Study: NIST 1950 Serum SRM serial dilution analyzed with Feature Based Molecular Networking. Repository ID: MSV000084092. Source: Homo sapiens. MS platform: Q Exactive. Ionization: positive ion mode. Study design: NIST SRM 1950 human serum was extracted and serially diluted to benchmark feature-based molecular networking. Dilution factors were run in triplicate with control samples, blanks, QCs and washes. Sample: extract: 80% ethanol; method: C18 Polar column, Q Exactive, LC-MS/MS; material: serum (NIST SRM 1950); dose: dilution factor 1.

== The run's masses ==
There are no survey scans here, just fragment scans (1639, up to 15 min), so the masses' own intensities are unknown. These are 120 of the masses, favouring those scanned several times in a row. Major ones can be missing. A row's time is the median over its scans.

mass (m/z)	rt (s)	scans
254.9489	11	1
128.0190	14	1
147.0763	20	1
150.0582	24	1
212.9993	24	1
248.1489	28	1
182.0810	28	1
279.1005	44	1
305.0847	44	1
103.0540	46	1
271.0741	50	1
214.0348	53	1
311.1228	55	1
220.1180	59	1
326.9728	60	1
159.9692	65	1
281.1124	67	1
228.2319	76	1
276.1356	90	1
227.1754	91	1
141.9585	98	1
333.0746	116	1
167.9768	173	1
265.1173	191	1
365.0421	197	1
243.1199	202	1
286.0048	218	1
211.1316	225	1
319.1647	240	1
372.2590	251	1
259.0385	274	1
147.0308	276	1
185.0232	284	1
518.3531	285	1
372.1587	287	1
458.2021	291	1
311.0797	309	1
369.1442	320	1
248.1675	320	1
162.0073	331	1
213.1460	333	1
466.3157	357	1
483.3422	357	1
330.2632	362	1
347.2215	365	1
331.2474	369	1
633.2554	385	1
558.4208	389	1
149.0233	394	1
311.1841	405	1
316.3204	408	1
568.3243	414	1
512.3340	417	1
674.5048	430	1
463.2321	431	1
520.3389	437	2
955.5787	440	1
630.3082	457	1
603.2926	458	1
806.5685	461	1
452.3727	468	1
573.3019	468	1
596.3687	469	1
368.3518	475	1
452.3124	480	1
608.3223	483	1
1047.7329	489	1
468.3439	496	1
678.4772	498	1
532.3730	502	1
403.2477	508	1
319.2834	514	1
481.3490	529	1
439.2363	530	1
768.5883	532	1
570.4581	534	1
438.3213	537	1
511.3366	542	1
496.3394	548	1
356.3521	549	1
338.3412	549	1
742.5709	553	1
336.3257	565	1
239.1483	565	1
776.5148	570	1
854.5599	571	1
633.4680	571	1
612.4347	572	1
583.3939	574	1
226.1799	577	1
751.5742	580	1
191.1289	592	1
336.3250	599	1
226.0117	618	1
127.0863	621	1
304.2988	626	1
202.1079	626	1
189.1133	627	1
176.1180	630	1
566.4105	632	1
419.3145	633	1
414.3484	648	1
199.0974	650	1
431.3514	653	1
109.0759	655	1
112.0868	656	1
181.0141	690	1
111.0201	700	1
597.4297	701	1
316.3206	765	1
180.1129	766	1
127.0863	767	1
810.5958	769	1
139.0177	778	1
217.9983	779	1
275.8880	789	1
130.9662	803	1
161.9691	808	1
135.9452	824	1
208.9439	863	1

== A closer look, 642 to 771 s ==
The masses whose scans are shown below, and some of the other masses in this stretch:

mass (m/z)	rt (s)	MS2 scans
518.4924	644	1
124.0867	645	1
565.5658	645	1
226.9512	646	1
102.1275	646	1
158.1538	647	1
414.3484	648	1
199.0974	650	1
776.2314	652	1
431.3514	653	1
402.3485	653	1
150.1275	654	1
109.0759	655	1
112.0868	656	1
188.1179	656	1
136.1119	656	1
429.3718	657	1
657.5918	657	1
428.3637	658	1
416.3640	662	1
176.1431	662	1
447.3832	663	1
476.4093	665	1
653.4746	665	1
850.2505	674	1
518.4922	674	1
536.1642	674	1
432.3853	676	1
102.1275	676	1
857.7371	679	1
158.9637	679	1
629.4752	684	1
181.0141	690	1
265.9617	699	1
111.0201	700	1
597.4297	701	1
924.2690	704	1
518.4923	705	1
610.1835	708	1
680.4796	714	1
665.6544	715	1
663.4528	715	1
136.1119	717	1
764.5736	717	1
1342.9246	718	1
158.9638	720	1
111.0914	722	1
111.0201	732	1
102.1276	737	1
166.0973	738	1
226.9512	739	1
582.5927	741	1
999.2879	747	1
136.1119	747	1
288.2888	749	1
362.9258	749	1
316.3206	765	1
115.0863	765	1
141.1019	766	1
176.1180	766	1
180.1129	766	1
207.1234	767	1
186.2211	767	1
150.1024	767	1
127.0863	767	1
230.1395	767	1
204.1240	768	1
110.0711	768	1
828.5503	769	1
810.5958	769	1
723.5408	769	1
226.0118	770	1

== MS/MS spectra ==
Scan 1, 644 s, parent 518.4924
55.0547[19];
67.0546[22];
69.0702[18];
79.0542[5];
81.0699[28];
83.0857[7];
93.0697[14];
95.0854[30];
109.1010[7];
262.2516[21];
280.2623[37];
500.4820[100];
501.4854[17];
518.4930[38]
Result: Composition C34H64NO2+; not identified further. (p = 0.93).
Peak assignments:
  518.4930 C34H64NO2+ precursor
  500.4820 C34H62NO+ (H2O lost)
  280.2623 C18H34NO+
  109.1010 C8H13+
  95.0854 C7H11+
  93.0697 C7H9+
  83.0857 C6H11+
  81.0699 C6H9+
  79.0542 C6H7+
  69.0702 C5H9+
  67.0546 C5H7+
  55.0547 C4H7+

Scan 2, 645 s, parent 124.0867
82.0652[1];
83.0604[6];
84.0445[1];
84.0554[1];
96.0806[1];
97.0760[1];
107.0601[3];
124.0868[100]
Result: Composition C6H10N3+; not identified further. (p = 1.00). Class: Diazines.
Peak assignments:
  124.0868 C6H10N3+ precursor
  107.0601 C6H7N2+ (NH3 lost)
  97.0760 C5H9N2+ (HCN lost)
  84.0554 C3H6N3+ (C3H4 lost)
  83.0604 C4H7N2+ (C2H3N lost)
  82.0652 C5H8N+ (CH2N2 lost)

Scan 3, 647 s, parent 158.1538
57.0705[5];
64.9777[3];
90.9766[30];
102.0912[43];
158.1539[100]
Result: Ion C9H20NO+, likely [M+H]+ of C9H19NO; structure open. (p = 0.99).
Peak assignments:
  158.1539 C9H20NO+ precursor
  102.0912 C5H12NO+ (C4H8 lost)
  57.0705 C4H9+ (C5H11NO lost)
Ranked candidates for C9H19NO [M+H]+:
  0.04 3-methyl-N-(2-methylpropyl)butanamide, CC(C)CNC(=O)CC(C)C
  0.04 N,N-dibutylformamide, CCCCN(C=O)CCCC
  0.04 N-(2-methylpropyl)pentanamide, CCCCC(=O)NCC(C)C
  0.88 something else

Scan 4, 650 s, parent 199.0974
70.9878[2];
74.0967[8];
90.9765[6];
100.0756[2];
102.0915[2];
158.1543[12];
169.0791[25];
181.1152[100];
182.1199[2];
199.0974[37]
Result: Not annotated.

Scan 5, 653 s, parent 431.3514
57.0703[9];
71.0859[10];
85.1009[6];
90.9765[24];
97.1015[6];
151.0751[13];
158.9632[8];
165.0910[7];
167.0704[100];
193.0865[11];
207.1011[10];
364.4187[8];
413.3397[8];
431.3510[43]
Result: Ion formula probably C28H47O3+. (p = 0.68).
Peak assignments:
  431.3510 C28H47O3+ precursor
  413.3397 C28H45O2+ (H2O lost)
  207.1011 C12H15O3+
  193.0865 C11H13O3+
  167.0704 C9H11O3+
  165.0910 C10H13O2+
  151.0751 C9H11O2+
  97.1015 C7H13+
  85.1009 C6H13+
  71.0859 C5H11+
  57.0703 C4H9+

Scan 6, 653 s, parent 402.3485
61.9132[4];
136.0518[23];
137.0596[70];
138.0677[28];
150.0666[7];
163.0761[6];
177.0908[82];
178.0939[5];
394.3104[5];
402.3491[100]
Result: Candidate ion formulas, none certain: C23H49NO2P+, score 0.10.

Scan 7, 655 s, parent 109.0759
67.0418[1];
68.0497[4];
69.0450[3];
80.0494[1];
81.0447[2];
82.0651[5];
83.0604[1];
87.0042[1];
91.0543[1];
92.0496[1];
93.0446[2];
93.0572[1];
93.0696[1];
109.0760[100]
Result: Composition C6H9N2+; not identified further. (p = 1.00).
Peak assignments:
  109.0760 C6H9N2+ precursor
  93.0572 C6H7N+•
  93.0446 C5H5N2+ (CH4 lost)
  92.0496 C6H6N+ (NH3 lost)
  83.0604 C4H7N2+ (C2H2 lost)
  82.0651 C5H8N+ (HCN lost)
  81.0447 C4H5N2+ (C2H4 lost)
  80.0494 C5H6N+ (CH3N lost)
  69.0450 C3H5N2+ (C3H4 lost)
  68.0497 C4H6N+ (C2H3N lost)

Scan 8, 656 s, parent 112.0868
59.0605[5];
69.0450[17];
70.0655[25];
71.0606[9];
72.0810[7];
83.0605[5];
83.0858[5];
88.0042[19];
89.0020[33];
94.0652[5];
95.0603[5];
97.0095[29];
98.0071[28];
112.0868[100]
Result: Ion formula probably C5H10N3+. This spectrum alone may not be enough to confirm it.

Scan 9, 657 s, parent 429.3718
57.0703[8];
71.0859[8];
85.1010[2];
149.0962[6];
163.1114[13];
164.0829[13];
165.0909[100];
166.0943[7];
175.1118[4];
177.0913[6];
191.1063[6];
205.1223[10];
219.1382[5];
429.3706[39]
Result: Composition C29H49O2+; not identified further. (p = 0.99). Class: Prenol lipids.
Peak assignments:
  429.3706 C29H49O2+ precursor
  219.1382 C14H19O2+
  205.1223 C13H17O2+
  191.1063 C12H15O2+
  177.0913 C11H13O2+
  175.1118 C12H15O+
  165.0909 C10H13O2+
  164.0829 C10H12O2+•
  163.1114 C11H15O+
  149.0962 C10H13O+
  71.0859 C5H11+
  57.0703 C4H9+
Ranked candidates:
  0.12 Cc1c(C)c2c(c(C)c1O)C=CC(C)(CCCC(C)CCCC(C)CCCC(C)C)O2 as [M+H]+
  0.09 Tocopherylquinone, CC1=C(C)C(=O)C(CCC(C)(O)CCCC(C)CCCC(C)CCCC(C)C)=C(C)C1=O as [M+H-H2O]+
  0.04 Cc1c(C)c2c(c(C)c1O)CCC(C)(CCCC(C)CCCC(C)CCCC(C)(C)O)O2 as [M+H-H2O]+
  0.03 13-hydroxy-alpha-tocopherol, Cc1c(C)c2c(c(C)c1O)CCC(C)(CCCC(C)CCCC(C)CCCC(C)CO)O2 as [M+H-H2O]+
  0.72 something else

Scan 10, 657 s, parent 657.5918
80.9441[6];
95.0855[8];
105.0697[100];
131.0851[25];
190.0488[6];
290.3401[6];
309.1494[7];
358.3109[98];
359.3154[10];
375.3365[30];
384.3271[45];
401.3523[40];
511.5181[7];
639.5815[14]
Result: Ion formula probably C42H77N2O3+. (p = 0.65).
Peak assignments:
  639.5815 C42H75N2O2+ (H2O lost)
  511.5181 C32H67N2O2+ (C10H10O lost)
  401.3523 C26H45N2O+
  384.3271 C26H42NO+
  375.3365 C24H43N2O+
  358.3109 C24H40NO+
  190.0488 C10H8NO3+
  131.0851 C10H11+
  105.0697 C8H9+
  95.0855 C7H11+

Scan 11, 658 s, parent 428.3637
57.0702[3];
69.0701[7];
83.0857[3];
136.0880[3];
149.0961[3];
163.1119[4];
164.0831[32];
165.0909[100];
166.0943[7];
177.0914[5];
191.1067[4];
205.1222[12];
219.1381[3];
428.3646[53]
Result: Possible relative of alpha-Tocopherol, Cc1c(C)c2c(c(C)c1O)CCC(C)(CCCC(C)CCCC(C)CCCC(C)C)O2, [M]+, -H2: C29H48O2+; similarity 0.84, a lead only. Candidate ion formulas, none certain: C25H51NO2P+, score 0.10. By mass alone: 69.0701 C5H9+.

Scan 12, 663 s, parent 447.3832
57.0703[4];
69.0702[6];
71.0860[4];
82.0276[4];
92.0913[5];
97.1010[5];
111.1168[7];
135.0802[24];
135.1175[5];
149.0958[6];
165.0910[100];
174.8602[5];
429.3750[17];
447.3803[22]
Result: Composition C29H51O3+; not identified further. (p = 1.00). Class: Prenol lipids.
Peak assignments:
  447.3803 C29H51O3+ precursor
  165.0910 C10H13O2+
  149.0958 C10H13O+
  135.1175 C10H15+
  135.0802 C9H11O+
  111.1168 C8H15+
  97.1010 C7H13+
  71.0860 C5H11+
  69.0702 C5H9+

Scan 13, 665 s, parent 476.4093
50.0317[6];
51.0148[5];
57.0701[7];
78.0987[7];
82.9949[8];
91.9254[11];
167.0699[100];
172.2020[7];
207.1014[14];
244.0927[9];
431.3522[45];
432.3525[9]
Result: Ion formula probably C30H54NO3+. (p = 0.87).
Peak assignments:
  431.3522 C28H47O3+ (C2H7N lost)
  207.1014 C12H15O3+
  167.0699 C9H11O3+
  57.0701 C4H9+

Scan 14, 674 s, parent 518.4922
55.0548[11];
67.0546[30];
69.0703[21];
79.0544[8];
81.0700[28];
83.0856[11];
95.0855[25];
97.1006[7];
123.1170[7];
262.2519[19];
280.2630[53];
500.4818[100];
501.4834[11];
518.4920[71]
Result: Composition C34H64NO2+; not identified further. (p = 0.93).
Peak assignments:
  518.4920 C34H64NO2+ precursor
  500.4818 C34H62NO+ (H2O lost)
  280.2630 C18H34NO+
  262.2519 C18H32N+
  123.1170 C9H15+
  97.1006 C7H13+
  95.0855 C7H11+
  83.0856 C6H11+
  81.0700 C6H9+
  79.0544 C6H7+
  69.0703 C5H9+
  67.0546 C5H7+
  55.0548 C4H7+

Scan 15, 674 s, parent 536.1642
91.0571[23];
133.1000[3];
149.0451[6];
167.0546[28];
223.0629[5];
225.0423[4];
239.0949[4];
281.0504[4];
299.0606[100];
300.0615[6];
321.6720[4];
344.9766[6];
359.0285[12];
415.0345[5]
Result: Likely siloxane background ion. (p = 0.95)

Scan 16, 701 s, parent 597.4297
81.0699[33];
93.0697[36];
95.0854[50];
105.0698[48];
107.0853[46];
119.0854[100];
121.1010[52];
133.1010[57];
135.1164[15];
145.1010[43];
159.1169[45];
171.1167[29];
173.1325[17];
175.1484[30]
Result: Ion formula probably C41H57O3+. (p = 0.54).
Peak assignments:
  175.1484 C13H19+
  173.1325 C13H17+
  171.1167 C13H15+
  159.1169 C12H15+
  145.1010 C11H13+
  135.1164 C10H15+
  133.1010 C10H13+
  121.1010 C9H13+
  119.0854 C9H11+
  107.0853 C8H11+
  105.0698 C8H9+
  95.0854 C7H11+
  93.0697 C7H9+
  81.0699 C6H9+

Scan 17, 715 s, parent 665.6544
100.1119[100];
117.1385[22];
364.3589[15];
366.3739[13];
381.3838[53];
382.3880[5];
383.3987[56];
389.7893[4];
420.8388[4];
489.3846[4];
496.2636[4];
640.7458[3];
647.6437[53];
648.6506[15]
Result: Ion C42H85N2O3+, likely [M+H]+ of C42H84N2O3; structure open. (p = 0.98). Class: Fatty Acyls.
Peak assignments:
  647.6437 C42H83N2O2+ (H2O lost)
  383.3987 C24H51N2O+
  381.3838 C24H49N2O+
  366.3739 C24H48NO+
  117.1385 C6H17N2+
  100.1119 C6H14N+
Ranked candidates for C42H84N2O3 [M+H]+:
  0.18 CCCCCCCCCCCCCCCCCC(=O)NCCCCCCNC(=O)CCCCCCCCCCC(O)CCCCCC (in silico)
  0.03 CCCCCCCCCCCCCCCCCC(=O)NCCCCCCNC(=O)CC(O)CCCCCCCCCCCCCCC (in silico)
  0.79 something else

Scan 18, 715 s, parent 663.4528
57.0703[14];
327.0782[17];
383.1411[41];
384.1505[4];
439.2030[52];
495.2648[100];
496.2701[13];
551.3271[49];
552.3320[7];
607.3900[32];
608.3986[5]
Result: Tris(2,4-di-tert-butylphenyl)phosphate, C42H63O4P, [M+H]+, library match (level 2). SMILES CC(C)(C)c1ccc(OP(=O)(Oc2ccc(C(C)(C)C)cc2C(C)(C)C)Oc2ccc(C(C)(C)C)cc2C(C)(C)C)c(C(C)(C)C)c1. Class: Organic acids and derivatives > Organic phosphoric acids and derivatives.
Peak assignments:
  607.3900 C38H56O4P+ (C4H8 lost)
  551.3271 C34H48O4P+ (C8H16 lost)
  495.2648 C30H40O4P+ (C12H24 lost)
  439.2030 C26H32O4P+
  383.1411 C22H24O4P+
  327.0782 C18H16O4P+

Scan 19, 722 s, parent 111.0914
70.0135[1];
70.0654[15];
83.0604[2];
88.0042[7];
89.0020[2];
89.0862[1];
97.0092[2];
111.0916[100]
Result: Composition C6H11N2+; not identified further. (p = 1.00).
Peak assignments:
  111.0916 C6H11N2+ precursor
  83.0604 C4H7N2+ (C2H4 lost)
  70.0654 C4H8N+ (C2H3N lost)

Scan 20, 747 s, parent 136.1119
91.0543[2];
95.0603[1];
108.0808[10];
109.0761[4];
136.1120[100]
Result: Composition C9H14N+; not identified further. (p = 0.99).
Peak assignments:
  136.1120 C9H14N+ precursor
  108.0808 C7H10N+ (C2H4 lost)
  91.0543 C7H7+ (C2H7N lost)

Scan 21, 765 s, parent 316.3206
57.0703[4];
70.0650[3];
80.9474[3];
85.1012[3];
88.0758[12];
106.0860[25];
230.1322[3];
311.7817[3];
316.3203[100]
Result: Composition C19H42NO2+; not identified further. (p = 1.00).
Peak assignments:
  316.3203 C19H42NO2+ precursor
  85.1012 C6H13+
  57.0703 C4H9+

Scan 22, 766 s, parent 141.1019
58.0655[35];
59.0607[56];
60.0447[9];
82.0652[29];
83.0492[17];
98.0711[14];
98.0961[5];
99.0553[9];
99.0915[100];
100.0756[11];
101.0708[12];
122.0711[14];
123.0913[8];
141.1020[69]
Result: Composition C7H13N2O+; not identified further. (p = 1.00).
Peak assignments:
  141.1020 C7H13N2O+ precursor
  123.0913 C7H11N2+ (H2O lost)
  101.0708 C4H9N2O+ (C3H4 lost)
  100.0756 C5H10NO+ (C2H3N lost)
  99.0915 C5H11N2+ (C2H2O lost)
  99.0553 C4H7N2O+ (C3H6 lost)
  98.0961 C6H12N+ (HNCO lost)
  83.0492 C5H7O+ (C2H6N2 lost)
  82.0652 C5H8N+ (C2H5NO lost)
  60.0447 C2H6NO+ (C5H7N lost)
  59.0607 C2H7N2+ (C5H6O lost)
  58.0655 C3H8N+ (C4H5NO lost)

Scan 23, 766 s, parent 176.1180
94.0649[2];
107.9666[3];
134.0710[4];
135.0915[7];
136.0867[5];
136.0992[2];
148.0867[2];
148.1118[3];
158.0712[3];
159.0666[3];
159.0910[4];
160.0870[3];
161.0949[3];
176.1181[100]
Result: Composition C10H14N3+; not identified further. (p = 0.99).
Peak assignments:
  176.1181 C10H14N3+ precursor
  161.0949 C9H11N3+•
  160.0870 C9H10N3+ (CH4 lost)
  159.0910 C10H11N2+ (NH3 lost)
  148.0867 C8H10N3+ (C2H4 lost)
  136.0992 C8H12N2+•
  136.0867 C7H10N3+ (C3H4 lost)
  135.0915 C8H11N2+ (C2H3N lost)
  134.0710 C7H8N3+ (C3H6 lost)
  94.0649 C6H8N+ (C4H6N2 lost)

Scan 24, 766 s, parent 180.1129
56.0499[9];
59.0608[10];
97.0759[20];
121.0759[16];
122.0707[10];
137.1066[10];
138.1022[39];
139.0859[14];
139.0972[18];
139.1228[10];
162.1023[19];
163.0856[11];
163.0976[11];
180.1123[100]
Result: Composition C9H14N3O+; not identified further. (p = 0.99).
Peak assignments:
  180.1123 C9H14N3O+ precursor
  163.0856 C9H11N2O+ (NH3 lost)
  162.1023 C9H12N3+ (H2O lost)
  139.0859 C7H11N2O+ (C2H3N lost)
  138.1022 C7H12N3+ (C2H2O lost)
  137.1066 C8H13N2+ (HNCO lost)
  122.0707 C6H8N3+ (C3H6O lost)
  121.0759 C7H9N2+ (C2H5NO lost)
  97.0759 C5H9N2+ (C4H5NO lost)
  59.0608 C2H7N2+ (C7H7NO lost)
  56.0499 C3H6N+ (C6H8N2O lost)

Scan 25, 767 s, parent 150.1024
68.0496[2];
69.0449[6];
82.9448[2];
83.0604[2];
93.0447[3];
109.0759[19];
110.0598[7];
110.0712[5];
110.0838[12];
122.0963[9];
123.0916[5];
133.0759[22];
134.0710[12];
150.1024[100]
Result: Composition C8H12N3+; not identified further. (p = 1.00).
Peak assignments:
  150.1024 C8H12N3+ precursor
  134.0710 C7H8N3+ (CH4 lost)
  133.0759 C8H9N2+ (NH3 lost)
  123.0916 C7H11N2+ (HCN lost)
  110.0712 C5H8N3+ (C3H4 lost)
  109.0759 C6H9N2+ (C2H3N lost)
  93.0447 C5H5N2+ (C3H7N lost)
  83.0604 C4H7N2+ (C4H5N lost)
  69.0449 C3H5N2+ (C5H7N lost)
  68.0496 C4H6N+ (C4H6N2 lost)

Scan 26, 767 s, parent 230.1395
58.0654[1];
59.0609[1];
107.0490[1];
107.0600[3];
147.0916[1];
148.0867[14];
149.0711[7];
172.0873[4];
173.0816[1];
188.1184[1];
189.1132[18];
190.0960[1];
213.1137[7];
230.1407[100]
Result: Composition C12H16N5+; not identified further. (p = 1.00). Class: Diazines.
Peak assignments:
  230.1407 C12H16N5+ precursor
  213.1137 C12H13N4+ (NH3 lost)
  189.1132 C10H13N4+ (C2H3N lost)
  188.1184 C11H14N3+ (CH2N2 lost)
  173.0816 C9H9N4+ (C3H7N lost)
  172.0873 C10H10N3+ (C2H6N2 lost)
  148.0867 C8H10N3+ (C4H6N2 lost)
  147.0916 C9H11N2+ (C3H5N3 lost)
  107.0600 C6H7N2+ (C6H9N3 lost)
  59.0609 C2H7N2+ (C10H9N3 lost)
  58.0654 C3H8N+ (C9H8N4 lost)

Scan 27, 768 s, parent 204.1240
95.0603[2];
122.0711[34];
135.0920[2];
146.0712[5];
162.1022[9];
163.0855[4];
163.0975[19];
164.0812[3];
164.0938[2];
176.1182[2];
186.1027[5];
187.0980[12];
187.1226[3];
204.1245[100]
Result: Composition C10H14N5+; not identified further. (p = 0.99).
Peak assignments:
  204.1245 C10H14N5+ precursor
  187.0980 C10H11N4+ (NH3 lost)
  164.0938 C7H10N5+ (C3H4 lost)
  163.0975 C8H11N4+ (C2H3N lost)
  163.0855 C7H9N5+•
  162.1022 C9H12N3+ (CH2N2 lost)
  146.0712 C8H8N3+ (C2H6N2 lost)
  135.0920 C8H11N2+ (C2H3N3 lost)
  122.0711 C6H8N3+ (C4H6N2 lost)
  95.0603 C5H7N2+ (C5H7N3 lost)

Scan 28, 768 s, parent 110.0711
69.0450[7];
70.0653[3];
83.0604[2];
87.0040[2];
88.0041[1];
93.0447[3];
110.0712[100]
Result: Composition C5H8N3+; not identified further. (p = 1.00).
Peak assignments:
  110.0712 C5H8N3+ precursor
  93.0447 C5H5N2+ (NH3 lost)
  83.0604 C4H7N2+ (HCN lost)
  70.0653 C4H8N+ (CN2 lost)
  69.0450 C3H5N2+ (C2H3N lost)

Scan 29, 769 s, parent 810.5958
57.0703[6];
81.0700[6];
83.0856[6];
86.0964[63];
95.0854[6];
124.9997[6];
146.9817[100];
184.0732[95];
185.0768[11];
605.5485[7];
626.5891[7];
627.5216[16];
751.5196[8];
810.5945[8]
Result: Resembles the [M+Na]+ spectrum of PC 34:1 (m/z 782.5670); the precursor differs by +C2H4. Formula C44H86NO8P, [M+Na]+. Treat the relationship as a lead only.
Peak assignments:
  810.5945 C44H86NNaO8P+ precursor
  146.9817 C2H5NaO4P+
  95.0854 C7H11+
  86.0964 C5H12N+
  83.0856 C6H11+
  81.0700 C6H9+

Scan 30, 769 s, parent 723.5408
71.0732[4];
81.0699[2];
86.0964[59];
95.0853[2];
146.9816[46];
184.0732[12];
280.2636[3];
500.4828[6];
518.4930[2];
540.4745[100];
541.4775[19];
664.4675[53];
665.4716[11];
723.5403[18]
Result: Ion C39H77N2NaO6P+, likely [M+Na]+ of C39H77N2O6P; structure open. (p = 0.98). Class: Sphingolipids.
Peak assignments:
  723.5403 C39H77N2NaO6P+ precursor
  664.4675 C36H68NNaO6P+ (C3H9N lost)
  540.4745 C34H63NNaO2+ (C5H14NO4P lost)
  500.4828 C34H62NO+
  146.9816 C2H5NaO4P+
  86.0964 C5H12N+

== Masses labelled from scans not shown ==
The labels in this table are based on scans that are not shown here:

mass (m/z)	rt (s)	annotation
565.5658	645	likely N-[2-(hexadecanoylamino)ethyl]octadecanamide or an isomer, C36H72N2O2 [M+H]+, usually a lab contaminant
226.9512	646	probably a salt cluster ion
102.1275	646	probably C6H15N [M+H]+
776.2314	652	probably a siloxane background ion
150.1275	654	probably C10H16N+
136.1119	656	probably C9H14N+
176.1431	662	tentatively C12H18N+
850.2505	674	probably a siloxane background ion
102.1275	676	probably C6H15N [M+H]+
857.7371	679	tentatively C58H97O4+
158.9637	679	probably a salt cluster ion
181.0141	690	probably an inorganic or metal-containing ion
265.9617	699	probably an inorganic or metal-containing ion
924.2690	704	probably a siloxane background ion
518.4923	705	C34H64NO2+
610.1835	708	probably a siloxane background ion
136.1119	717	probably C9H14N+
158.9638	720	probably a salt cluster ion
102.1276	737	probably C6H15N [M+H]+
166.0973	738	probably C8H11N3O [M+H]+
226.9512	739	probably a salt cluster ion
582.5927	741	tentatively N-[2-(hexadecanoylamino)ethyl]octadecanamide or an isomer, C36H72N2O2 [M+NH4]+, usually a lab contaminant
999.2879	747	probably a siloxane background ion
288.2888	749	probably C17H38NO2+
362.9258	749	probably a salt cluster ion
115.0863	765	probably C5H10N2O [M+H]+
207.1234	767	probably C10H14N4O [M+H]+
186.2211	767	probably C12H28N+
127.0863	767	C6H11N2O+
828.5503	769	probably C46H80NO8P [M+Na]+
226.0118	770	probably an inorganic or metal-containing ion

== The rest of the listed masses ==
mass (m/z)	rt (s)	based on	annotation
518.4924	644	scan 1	C34H64NO2+
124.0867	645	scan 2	C6H10N3+
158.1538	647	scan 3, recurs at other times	probably C9H19NO [M+H]+ (perhaps background, or a peak's tail)
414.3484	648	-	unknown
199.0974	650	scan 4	unknown
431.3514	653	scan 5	tentatively C28H47O3+
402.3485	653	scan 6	unknown
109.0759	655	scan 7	C6H9N2+
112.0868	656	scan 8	tentatively C5H10N3+
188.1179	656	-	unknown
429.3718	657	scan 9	C29H49O2+
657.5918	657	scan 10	tentatively C42H77N2O3+
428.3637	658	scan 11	unknown
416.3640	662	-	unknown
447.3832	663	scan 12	C29H51O3+
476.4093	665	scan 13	tentatively C30H54NO3+
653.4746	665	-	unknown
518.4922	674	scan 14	C34H64NO2+
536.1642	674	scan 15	probably a siloxane background ion
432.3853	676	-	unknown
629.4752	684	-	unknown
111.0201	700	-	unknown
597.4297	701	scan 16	tentatively C41H57O3+
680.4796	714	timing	probably [M+NH4]+ of the molecule that gives 663.4528 (putatively Tris(2,4-di-tert-butylphenyl)phosphate), usually a lab contaminant
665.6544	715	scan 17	probably C42H84N2O3 [M+H]+
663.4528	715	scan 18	putatively Tris(2,4-di-tert-butylphenyl)phosphate, C42H63O4P [M+H]+, usually a lab contaminant
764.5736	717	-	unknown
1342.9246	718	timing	probably [2M+NH4]+ of the molecule that gives 663.4528 (putatively Tris(2,4-di-tert-butylphenyl)phosphate), usually a lab contaminant
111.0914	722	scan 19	C6H11N2+
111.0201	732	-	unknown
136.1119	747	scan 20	C9H14N+
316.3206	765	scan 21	C19H42NO2+
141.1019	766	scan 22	C7H13N2O+
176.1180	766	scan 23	C10H14N3+
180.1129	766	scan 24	C9H14N3O+
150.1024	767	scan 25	C8H12N3+
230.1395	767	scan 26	C12H16N5+
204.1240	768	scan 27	C10H14N5+
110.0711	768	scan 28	C5H8N3+
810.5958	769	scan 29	probably C44H86NO8P [M+Na]+
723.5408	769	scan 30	probably C39H77N2O6P [M+Na]+

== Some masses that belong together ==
- At 715 s, 3 masses probably come from one molecule, putatively Tris(2,4-di-tert-butylphenyl)phosphate (C42H63O4P), usually a lab contaminant: 663.4528 [M+H]+, 680.4796 [M+NH4]+ and 1342.9246 [2M+NH4]+.